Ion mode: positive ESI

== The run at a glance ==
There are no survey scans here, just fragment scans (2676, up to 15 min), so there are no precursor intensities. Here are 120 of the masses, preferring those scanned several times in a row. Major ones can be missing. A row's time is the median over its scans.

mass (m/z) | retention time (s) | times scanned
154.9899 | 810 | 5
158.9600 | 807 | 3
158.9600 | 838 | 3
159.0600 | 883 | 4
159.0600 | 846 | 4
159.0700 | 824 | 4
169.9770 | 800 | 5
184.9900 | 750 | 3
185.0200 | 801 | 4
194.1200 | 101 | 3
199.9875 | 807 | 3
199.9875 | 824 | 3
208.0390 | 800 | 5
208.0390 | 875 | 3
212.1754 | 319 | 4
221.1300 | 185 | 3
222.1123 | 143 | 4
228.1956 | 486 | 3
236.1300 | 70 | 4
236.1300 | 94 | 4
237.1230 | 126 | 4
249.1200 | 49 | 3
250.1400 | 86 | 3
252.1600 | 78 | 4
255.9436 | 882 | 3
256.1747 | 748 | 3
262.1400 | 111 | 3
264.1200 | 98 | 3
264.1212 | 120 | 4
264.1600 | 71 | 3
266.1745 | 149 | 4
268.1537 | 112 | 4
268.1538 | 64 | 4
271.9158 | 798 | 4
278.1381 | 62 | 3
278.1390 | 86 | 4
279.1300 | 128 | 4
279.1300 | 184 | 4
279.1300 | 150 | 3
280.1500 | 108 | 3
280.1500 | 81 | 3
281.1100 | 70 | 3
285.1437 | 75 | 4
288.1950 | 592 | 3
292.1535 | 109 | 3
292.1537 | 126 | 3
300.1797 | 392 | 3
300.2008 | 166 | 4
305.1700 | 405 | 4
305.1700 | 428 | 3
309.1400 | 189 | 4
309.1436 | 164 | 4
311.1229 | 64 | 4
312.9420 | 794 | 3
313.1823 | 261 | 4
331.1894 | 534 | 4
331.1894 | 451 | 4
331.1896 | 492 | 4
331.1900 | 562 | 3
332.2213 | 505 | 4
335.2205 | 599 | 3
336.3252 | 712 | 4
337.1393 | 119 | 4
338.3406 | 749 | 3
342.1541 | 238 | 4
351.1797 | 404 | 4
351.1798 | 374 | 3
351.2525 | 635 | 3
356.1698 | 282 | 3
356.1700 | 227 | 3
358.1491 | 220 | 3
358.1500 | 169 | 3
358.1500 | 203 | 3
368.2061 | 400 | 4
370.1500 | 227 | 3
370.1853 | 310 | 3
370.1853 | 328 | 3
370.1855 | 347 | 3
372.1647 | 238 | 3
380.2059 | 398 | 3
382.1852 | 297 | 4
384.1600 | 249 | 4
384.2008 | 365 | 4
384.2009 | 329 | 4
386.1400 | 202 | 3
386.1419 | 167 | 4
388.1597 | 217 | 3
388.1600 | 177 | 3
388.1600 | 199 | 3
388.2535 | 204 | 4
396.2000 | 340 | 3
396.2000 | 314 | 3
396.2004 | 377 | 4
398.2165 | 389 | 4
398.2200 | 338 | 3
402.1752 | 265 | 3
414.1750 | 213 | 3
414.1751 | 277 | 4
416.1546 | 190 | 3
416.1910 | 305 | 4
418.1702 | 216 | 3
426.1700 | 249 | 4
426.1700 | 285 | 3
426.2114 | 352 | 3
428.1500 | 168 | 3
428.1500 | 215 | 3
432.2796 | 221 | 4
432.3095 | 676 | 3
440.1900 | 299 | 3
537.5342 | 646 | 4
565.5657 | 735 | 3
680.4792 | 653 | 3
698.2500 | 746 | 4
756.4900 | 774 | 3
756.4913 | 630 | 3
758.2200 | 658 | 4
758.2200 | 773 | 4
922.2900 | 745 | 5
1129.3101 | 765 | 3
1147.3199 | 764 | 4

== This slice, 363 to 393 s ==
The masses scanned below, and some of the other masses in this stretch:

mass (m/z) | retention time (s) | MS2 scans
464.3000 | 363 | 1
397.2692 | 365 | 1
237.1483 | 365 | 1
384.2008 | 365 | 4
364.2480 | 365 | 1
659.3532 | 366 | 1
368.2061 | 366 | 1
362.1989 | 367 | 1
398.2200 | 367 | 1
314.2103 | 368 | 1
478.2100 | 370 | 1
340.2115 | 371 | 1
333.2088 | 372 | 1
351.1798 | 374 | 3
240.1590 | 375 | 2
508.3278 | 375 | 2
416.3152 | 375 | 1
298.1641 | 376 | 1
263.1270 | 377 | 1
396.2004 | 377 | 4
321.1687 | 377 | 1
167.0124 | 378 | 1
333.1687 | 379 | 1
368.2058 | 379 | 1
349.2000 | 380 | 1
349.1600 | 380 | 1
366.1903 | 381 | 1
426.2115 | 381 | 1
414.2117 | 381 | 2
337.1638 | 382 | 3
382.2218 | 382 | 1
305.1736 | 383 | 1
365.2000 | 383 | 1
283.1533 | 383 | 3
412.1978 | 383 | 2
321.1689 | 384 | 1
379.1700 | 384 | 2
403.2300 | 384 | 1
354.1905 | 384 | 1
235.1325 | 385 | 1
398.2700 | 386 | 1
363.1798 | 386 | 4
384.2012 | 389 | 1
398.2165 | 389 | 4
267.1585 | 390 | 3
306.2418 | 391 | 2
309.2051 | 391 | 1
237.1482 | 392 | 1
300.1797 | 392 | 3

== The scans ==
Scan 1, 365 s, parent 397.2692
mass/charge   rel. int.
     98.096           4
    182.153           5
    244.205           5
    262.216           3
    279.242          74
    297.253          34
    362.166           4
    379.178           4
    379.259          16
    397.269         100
Ion C21H37N2O5+, likely [M+H]+ of C21H36N2O5; structure open. Confidence 0.85.
Fragment ions: m/z 98.096 C6H12N+; m/z 182.153 C11H20NO+; m/z 244.205 C17H26N+; m/z 262.216 C17H28NO+; m/z 279.242 C17H31N2O+; m/z 297.253 C17H33N2O2+; m/z 379.259 C21H35N2O4+; m/z 397.269 precursor

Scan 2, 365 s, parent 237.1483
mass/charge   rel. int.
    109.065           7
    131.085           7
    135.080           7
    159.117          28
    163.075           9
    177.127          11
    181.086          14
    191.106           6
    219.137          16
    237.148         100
Ion C14H21O3+, likely [M+H]+ of C14H20O3; structure open. Confidence 0.90.
Fragment ions: m/z 109.065 C7H9O+; m/z 131.085 C10H11+; m/z 135.080 C9H11O+; m/z 159.117 C12H15+; m/z 163.075 C10H11O2+; m/z 177.127 C12H17O+; m/z 181.086 C10H13O3+; m/z 191.106 C12H15O2+; m/z 219.137 C14H19O2+; m/z 237.148 precursor

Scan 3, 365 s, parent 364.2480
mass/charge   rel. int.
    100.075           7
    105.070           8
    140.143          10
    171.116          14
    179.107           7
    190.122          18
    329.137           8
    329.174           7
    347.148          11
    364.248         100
Tentative composition C21H34NO4+. Confidence 0.77.
Fragment ions: m/z 100.075 C5H10NO+; m/z 105.070 C8H9+; m/z 140.143 C9H18N+; m/z 171.116 C13H15+; m/z 179.107 C11H15O2+; m/z 190.122 C12H16NO+; m/z 364.248 precursor

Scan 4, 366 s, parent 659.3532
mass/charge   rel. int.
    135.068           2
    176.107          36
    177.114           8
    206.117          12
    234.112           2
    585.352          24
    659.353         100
Mass differences fit C2H2O3 to 585.352. Candidate ion formulas, none certain: C35H51N2O10+ 0.25. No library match.

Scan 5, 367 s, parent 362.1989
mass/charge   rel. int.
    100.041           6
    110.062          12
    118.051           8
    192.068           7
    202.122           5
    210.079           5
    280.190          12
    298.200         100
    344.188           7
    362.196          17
Candidate ion formulas, none certain: C17H32NO5S+ 0.83. The first would be C17H31NO5S as [M+H]+. Under C17H32NO5S+: assigned ions: 344.188 C17H30NO4S+, 298.200 C16H28NO4+, 280.190 C16H26NO3+, 210.079 C7H16NO4S+, 192.068 C7H14NO3S+. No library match.

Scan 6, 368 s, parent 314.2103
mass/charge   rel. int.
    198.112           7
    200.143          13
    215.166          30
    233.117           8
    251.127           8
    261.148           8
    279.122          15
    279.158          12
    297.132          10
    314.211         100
No confident formula. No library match.

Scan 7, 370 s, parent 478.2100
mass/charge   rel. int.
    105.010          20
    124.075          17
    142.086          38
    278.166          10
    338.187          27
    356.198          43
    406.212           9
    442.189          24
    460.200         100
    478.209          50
Mass differences fit H2O to 460.200, 2 H2O to 442.189. Small ions: 142.086 C7H12NO2+, 124.075 C7H10NO+. Candidate ion formulas, none certain: C23H33N3O6P+ 0.25; C24H33ClN3O5+ 0.15. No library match.

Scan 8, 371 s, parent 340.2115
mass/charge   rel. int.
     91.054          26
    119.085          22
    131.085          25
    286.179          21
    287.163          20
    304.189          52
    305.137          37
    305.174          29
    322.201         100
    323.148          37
Ion formula C18H30NO5+; adduct and structure open. Confidence 0.99.
Fragment ions: m/z 91.054 C7H7+; m/z 119.085 C9H11+; m/z 131.085 C10H11+; m/z 286.179 C18H24NO2+; m/z 287.163 C18H23O3+; m/z 304.189 C18H26NO3+; m/z 305.174 C18H25O4+; m/z 322.201 C18H28NO4+

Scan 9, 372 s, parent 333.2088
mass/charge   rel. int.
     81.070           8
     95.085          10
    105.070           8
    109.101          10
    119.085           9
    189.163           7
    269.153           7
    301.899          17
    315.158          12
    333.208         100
Small ions: 119.085 C9H11+, 109.101 C8H13+, 105.070 C8H9+, 95.085 C7H11+, 81.070 C6H9+. No confident formula. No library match.

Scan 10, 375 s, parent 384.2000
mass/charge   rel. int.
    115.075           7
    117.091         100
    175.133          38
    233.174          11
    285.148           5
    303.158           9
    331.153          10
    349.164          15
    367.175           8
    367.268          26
Ion C19H30NO7+, likely [M+NH4]+ of C19H26O7; structure open. Confidence 0.89.
Fragment ions: m/z 115.075 C6H11O2+; m/z 117.091 C6H13O2+; m/z 175.133 C9H19O3+; m/z 233.174 C12H25O4+; m/z 285.148 C18H21O3+; m/z 303.158 C18H23O4+; m/z 331.153 C19H23O5+; m/z 349.164 C19H25O6+; m/z 367.175 C19H27O7+

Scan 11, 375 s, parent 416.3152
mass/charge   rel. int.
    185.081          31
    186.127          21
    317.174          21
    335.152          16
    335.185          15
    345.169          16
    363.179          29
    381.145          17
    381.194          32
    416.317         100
Tentative composition C26H42NO3+.

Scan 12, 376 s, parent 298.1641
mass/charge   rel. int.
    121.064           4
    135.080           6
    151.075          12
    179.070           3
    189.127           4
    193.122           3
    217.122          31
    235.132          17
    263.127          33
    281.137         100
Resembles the [M+NH4]+ spectrum of Ambrosic acid (C=C(C(=O)O)C1CC2(C)C(=O)CCC23OC1CC3C, m/z 282.1700); the precursor differs by +O. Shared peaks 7, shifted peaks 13. So [M+NH4]+ of C15H20O5. The scaffold is a hypothesis.
Fragment ions: m/z 121.064 C8H9O+; m/z 135.080 C9H11O+; m/z 179.070 C10H11O3+; m/z 189.127 C13H17O+; m/z 193.122 C12H17O2+; m/z 217.122 C14H17O2+; m/z 235.132 C14H19O3+; m/z 263.127 C15H19O4+; m/z 281.137 C15H21O5+

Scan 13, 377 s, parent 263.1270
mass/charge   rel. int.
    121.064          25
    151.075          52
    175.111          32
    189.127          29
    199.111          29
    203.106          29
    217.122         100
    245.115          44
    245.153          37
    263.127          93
Ion formula C15H19O4+; adduct and structure open. Confidence 1.00.
Fragment ions: m/z 121.064 C8H9O+; m/z 151.075 C9H11O2+; m/z 175.111 C12H15O+; m/z 189.127 C13H17O+; m/z 199.111 C14H15O+; m/z 203.106 C13H15O2+; m/z 217.122 C14H17O2+; m/z 263.127 precursor

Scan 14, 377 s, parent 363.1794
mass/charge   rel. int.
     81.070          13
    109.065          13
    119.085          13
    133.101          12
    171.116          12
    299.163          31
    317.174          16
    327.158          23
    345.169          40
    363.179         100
Ion formula C20H27O6+; adduct and structure open. Confidence 1.00.
Fragment ions: m/z 81.070 C6H9+; m/z 109.065 C7H9O+; m/z 119.085 C9H11+; m/z 171.116 C13H15+; m/z 299.163 C19H23O3+; m/z 317.174 C19H25O4+; m/z 327.158 C20H23O4+; m/z 345.169 C20H25O5+; m/z 363.179 precursor

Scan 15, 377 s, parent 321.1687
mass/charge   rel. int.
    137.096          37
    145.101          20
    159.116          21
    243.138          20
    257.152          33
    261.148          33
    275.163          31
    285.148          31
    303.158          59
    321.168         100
Ion formula C18H25O5+; adduct and structure open. Confidence 1.00.
Fragment ions: m/z 137.096 C9H13O+; m/z 159.116 C12H15+; m/z 243.138 C16H19O2+; m/z 261.148 C16H21O3+; m/z 275.163 C17H23O3+; m/z 285.148 C18H21O3+; m/z 303.158 C18H23O4+; m/z 321.168 precursor

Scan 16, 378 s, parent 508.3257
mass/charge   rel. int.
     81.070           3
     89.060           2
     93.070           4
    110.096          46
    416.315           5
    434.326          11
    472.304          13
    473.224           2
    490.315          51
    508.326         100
Ion formula C28H46NO7+; adduct and structure open. Confidence 1.00.
Fragment ions: m/z 81.070 C6H9+; m/z 93.070 C7H9+; m/z 110.096 C7H12N+; m/z 416.315 C26H42NO3+; m/z 434.326 C26H44NO4+; m/z 472.304 C28H42NO5+; m/z 490.315 C28H44NO6+; m/z 508.326 precursor

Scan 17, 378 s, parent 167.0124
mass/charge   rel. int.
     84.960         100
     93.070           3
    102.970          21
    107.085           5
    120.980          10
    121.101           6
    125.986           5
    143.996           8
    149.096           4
Likely inorganic or metal-containing ion. Confidence 0.80.

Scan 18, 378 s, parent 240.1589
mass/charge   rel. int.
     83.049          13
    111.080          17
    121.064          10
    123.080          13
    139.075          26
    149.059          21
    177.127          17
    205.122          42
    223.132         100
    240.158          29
Ion formula C13H22NO3+; adduct and structure open. Confidence 1.00.
Fragment ions: m/z 83.049 C5H7O+; m/z 111.080 C7H11O+; m/z 121.064 C8H9O+; m/z 123.080 C8H11O+; m/z 139.075 C8H11O2+; m/z 177.127 C12H17O+; m/z 205.122 C13H17O2+; m/z 223.132 C13H19O3+; m/z 240.158 precursor

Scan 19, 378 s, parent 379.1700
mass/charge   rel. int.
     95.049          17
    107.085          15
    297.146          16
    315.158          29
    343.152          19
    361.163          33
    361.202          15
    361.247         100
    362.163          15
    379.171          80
Small ions: 107.085 C8H11+, 95.049 C6H7O+. No confident formula. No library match.

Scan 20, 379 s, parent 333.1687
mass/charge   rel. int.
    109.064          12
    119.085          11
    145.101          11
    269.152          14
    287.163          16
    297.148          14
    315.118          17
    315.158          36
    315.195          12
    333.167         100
Ion formula C19H25O5+; adduct and structure open. Confidence 1.00.
Fragment ions: m/z 109.064 C7H9O+; m/z 119.085 C9H11+; m/z 269.152 C18H21O2+; m/z 287.163 C18H23O3+; m/z 297.148 C19H21O3+; m/z 315.158 C19H23O4+; m/z 333.167 precursor

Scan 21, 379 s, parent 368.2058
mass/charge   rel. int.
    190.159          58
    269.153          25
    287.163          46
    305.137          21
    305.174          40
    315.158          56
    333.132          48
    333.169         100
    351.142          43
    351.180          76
Ion formula C19H30NO6+; adduct and structure open. Confidence 1.00.
Fragment ions: m/z 190.159 C13H20N+; m/z 269.153 C18H21O2+; m/z 287.163 C18H23O3+; m/z 305.137 C17H21O5+; m/z 305.174 C18H25O4+; m/z 315.158 C19H23O4+; m/z 333.169 C19H25O5+; m/z 351.180 C19H27O6+

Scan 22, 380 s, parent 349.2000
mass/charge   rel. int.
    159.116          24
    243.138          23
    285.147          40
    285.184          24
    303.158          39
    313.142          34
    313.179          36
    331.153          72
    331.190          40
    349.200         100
Ion C20H29O5+, likely [M+H]+ of C20H28O5; structure open. Confidence 0.86.
Fragment ions: m/z 159.116 C12H15+; m/z 243.138 C16H19O2+; m/z 285.147 C18H21O3+; m/z 285.184 C19H25O2+; m/z 303.158 C18H23O4+; m/z 313.179 C20H25O3+; m/z 331.190 C20H27O4+; m/z 349.200 precursor

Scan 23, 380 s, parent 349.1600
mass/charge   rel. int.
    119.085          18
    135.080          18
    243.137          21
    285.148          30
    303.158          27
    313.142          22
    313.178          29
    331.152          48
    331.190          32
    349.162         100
Small ions: 135.080 C9H11O+, 119.085 C9H11+. No confident formula. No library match.

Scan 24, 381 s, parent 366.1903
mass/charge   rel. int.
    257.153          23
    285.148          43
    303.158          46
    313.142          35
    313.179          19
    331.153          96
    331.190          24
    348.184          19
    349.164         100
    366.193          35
Ion formula C19H28NO6+; adduct and structure open. Confidence 1.00.
Fragment ions: m/z 257.153 C17H21O2+; m/z 285.148 C18H21O3+; m/z 303.158 C18H23O4+; m/z 313.142 C19H21O4+; m/z 331.153 C19H23O5+; m/z 349.164 C19H25O6+; m/z 366.193 precursor

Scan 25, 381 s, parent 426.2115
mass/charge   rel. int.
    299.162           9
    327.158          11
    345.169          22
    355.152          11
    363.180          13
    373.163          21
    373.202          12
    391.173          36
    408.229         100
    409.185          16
Ion C21H32NO8+, likely [M+NH4]+ of C21H28O8; structure open. Confidence 0.94.
Fragment ions: m/z 299.162 C19H23O3+; m/z 327.158 C20H23O4+; m/z 345.169 C20H25O5+; m/z 355.152 C21H23O5+; m/z 363.180 C20H27O6+; m/z 373.163 C21H25O6+; m/z 391.173 C21H27O7+; m/z 409.185 C21H29O8+

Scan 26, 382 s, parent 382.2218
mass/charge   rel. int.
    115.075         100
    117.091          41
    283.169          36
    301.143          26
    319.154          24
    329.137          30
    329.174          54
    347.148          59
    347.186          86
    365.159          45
Ion C20H32NO6+, likely [M+NH4]+ of C20H28O6; structure open. A better scan would help confirm this. Confidence 0.92.
Fragment ions: m/z 115.075 C6H11O2+; m/z 117.091 C6H13O2+; m/z 283.169 C19H23O2+; m/z 301.143 C18H21O4+; m/z 319.154 C18H23O5+; m/z 329.174 C20H25O4+; m/z 347.186 C20H27O5+

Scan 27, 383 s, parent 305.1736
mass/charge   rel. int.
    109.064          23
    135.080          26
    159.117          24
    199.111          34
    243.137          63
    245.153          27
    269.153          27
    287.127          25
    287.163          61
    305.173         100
Ion formula C18H25O4+; adduct and structure open. Confidence 1.00.
Fragment ions: m/z 109.064 C7H9O+; m/z 135.080 C9H11O+; m/z 159.117 C12H15+; m/z 199.111 C14H15O+; m/z 243.137 C16H19O2+; m/z 245.153 C16H21O2+; m/z 269.153 C18H21O2+; m/z 287.163 C18H23O3+; m/z 305.173 precursor

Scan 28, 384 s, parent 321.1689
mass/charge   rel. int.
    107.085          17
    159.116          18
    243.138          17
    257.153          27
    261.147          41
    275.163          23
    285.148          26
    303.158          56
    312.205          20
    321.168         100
Ion formula C18H25O5+; adduct and structure open. Confidence 1.00.
Fragment ions: m/z 107.085 C8H11+; m/z 159.116 C12H15+; m/z 243.138 C16H19O2+; m/z 257.153 C17H21O2+; m/z 261.147 C16H21O3+; m/z 275.163 C17H23O3+; m/z 285.148 C18H21O3+; m/z 303.158 C18H23O4+; m/z 321.168 precursor

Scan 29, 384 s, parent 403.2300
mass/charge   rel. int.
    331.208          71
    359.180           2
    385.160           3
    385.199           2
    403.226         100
Candidate ion formulas, none certain: C18H36NaO8+ 0.08. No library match.

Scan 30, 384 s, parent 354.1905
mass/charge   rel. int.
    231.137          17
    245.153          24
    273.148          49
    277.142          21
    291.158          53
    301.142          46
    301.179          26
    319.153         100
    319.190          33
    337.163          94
Ion formula C18H28NO6+; adduct and structure open. Confidence 1.00.
Fragment ions: m/z 231.137 C15H19O2+; m/z 245.153 C16H21O2+; m/z 273.148 C17H21O3+; m/z 277.142 C16H21O4+; m/z 291.158 C17H23O4+; m/z 301.142 C18H21O4+; m/z 319.153 C18H23O5+; m/z 337.163 C18H25O6+

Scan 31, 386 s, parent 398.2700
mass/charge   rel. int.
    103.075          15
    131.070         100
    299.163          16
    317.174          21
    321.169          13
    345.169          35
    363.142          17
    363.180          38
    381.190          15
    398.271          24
Small ions: 131.070 C6H11O3+, 103.075 C5H11O2+. No confident formula. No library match.

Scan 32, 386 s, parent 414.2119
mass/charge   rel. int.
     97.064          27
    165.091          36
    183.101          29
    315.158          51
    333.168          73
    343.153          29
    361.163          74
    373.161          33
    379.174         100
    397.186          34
Ion C20H32NO8+, likely [M+NH4]+ of C20H28O8; structure open. Confidence 0.95.
Fragment ions: m/z 97.064 C6H9O+; m/z 165.091 C10H13O2+; m/z 183.101 C10H15O3+; m/z 315.158 C19H23O4+; m/z 333.168 C19H25O5+; m/z 343.153 C20H23O5+; m/z 361.163 C20H25O6+; m/z 379.174 C20H27O7+; m/z 397.186 C20H29O8+

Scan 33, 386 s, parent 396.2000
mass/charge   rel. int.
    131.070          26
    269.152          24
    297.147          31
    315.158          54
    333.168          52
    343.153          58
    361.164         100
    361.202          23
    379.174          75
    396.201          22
Ion C20H30NO7+, likely [M+NH4]+ of C20H26O7; structure open. Confidence 0.94.
Fragment ions: m/z 131.070 C6H11O3+; m/z 269.152 C18H21O2+; m/z 297.147 C19H21O3+; m/z 315.158 C19H23O4+; m/z 333.168 C19H25O5+; m/z 343.153 C20H23O5+; m/z 361.164 C20H25O6+; m/z 379.174 C20H27O7+; m/z 396.201 precursor

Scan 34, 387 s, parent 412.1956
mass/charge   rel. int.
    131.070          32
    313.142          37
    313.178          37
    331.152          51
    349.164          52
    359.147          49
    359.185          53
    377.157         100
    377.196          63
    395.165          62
Ion C20H30NO8+, likely [M+NH4]+ of C20H26O8; structure open. Confidence 0.96.
Fragment ions: m/z 131.070 C6H11O3+; m/z 313.142 C19H21O4+; m/z 331.152 C19H23O5+; m/z 349.164 C19H25O6+; m/z 359.147 C20H23O6+; m/z 377.157 C20H25O7+

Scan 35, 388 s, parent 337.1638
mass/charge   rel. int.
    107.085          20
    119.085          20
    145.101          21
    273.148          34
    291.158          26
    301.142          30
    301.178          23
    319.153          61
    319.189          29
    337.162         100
Ion formula C18H25O6+; adduct and structure open. Confidence 1.00.
Fragment ions: m/z 107.085 C8H11+; m/z 119.085 C9H11+; m/z 273.148 C17H21O3+; m/z 291.158 C17H23O4+; m/z 301.142 C18H21O4+; m/z 319.153 C18H23O5+; m/z 337.162 precursor

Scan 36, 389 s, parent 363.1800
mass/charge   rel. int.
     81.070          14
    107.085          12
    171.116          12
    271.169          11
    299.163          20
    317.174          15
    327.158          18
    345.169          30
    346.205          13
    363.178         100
Ion formula C20H27O6+; adduct and structure open. Confidence 1.00.
Fragment ions: m/z 81.070 C6H9+; m/z 107.085 C8H11+; m/z 171.116 C13H15+; m/z 271.169 C18H23O2+; m/z 299.163 C19H23O3+; m/z 317.174 C19H25O4+; m/z 327.158 C20H23O4+; m/z 345.169 C20H25O5+; m/z 363.178 precursor

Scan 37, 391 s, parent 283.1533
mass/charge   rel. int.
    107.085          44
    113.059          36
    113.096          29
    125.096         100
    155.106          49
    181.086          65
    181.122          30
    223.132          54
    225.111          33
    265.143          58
Ion formula C15H23O5+; adduct and structure open. Confidence 1.00.
Fragment ions: m/z 107.085 C8H11+; m/z 113.059 C6H9O2+; m/z 113.096 C7H13O+; m/z 125.096 C8H13O+; m/z 155.106 C9H15O2+; m/z 181.086 C10H13O3+; m/z 181.122 C11H17O2+; m/z 223.132 C13H19O3+; m/z 225.111 C12H17O4+; m/z 265.143 C15H21O4+

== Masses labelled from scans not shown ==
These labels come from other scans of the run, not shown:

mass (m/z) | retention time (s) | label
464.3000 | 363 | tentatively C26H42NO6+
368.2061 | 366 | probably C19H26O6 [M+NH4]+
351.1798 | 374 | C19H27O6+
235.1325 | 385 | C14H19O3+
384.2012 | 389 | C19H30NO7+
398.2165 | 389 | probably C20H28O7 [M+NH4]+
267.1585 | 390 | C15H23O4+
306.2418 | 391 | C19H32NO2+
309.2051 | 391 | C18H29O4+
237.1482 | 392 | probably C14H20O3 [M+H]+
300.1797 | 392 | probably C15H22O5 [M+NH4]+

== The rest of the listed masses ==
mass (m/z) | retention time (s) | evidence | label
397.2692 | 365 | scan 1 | probably C21H36N2O5 [M+H]+
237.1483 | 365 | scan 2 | probably C14H20O3 [M+H]+
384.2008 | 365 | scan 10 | probably C19H26O7 [M+NH4]+
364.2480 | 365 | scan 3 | tentatively C21H34NO4+
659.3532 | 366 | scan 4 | unknown
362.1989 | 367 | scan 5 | unknown
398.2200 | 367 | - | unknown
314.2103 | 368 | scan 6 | unknown
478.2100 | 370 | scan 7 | unknown
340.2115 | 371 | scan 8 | C18H30NO5+
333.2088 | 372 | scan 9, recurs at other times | unknown (perhaps background, or a peak's tail)
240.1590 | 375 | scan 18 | C13H22NO3+
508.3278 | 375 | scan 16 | C28H46NO7+
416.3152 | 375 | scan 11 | tentatively C26H42NO3+
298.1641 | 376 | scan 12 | probably C15H20O5 [M+NH4]+
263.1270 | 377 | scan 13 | C15H19O4+
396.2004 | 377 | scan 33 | probably C20H26O7 [M+NH4]+
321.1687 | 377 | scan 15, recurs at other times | C18H25O5+ (perhaps background, or a peak's tail)
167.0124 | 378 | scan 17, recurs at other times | probably an inorganic or metal-containing ion (perhaps background, or a peak's tail)
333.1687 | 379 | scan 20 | C19H25O5+
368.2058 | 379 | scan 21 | C19H30NO6+
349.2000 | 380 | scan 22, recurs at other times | probably C20H28O5 [M+H]+ (perhaps background, or a peak's tail)
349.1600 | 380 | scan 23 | unknown
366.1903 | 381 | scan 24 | C19H28NO6+
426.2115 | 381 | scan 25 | probably C21H28O8 [M+NH4]+
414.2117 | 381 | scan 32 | probably C20H28O8 [M+NH4]+
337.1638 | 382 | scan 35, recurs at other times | C18H25O6+ (perhaps background, or a peak's tail)
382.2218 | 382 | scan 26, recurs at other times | probably C20H28O6 [M+NH4]+ (perhaps background, or a peak's tail)
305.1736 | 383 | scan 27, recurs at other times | C18H25O4+ (perhaps background, or a peak's tail)
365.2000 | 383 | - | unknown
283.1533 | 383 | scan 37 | C15H23O5+
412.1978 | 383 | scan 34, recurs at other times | probably C20H26O8 [M+NH4]+ (perhaps background, or a peak's tail)
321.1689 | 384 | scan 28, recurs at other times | C18H25O5+ (perhaps background, or a peak's tail)
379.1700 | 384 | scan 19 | unknown
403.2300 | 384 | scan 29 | unknown
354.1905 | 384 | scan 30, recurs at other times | C18H28NO6+ (perhaps background, or a peak's tail)
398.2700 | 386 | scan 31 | unknown
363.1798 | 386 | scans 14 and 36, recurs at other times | C20H27O6+ (perhaps background, or a peak's tail)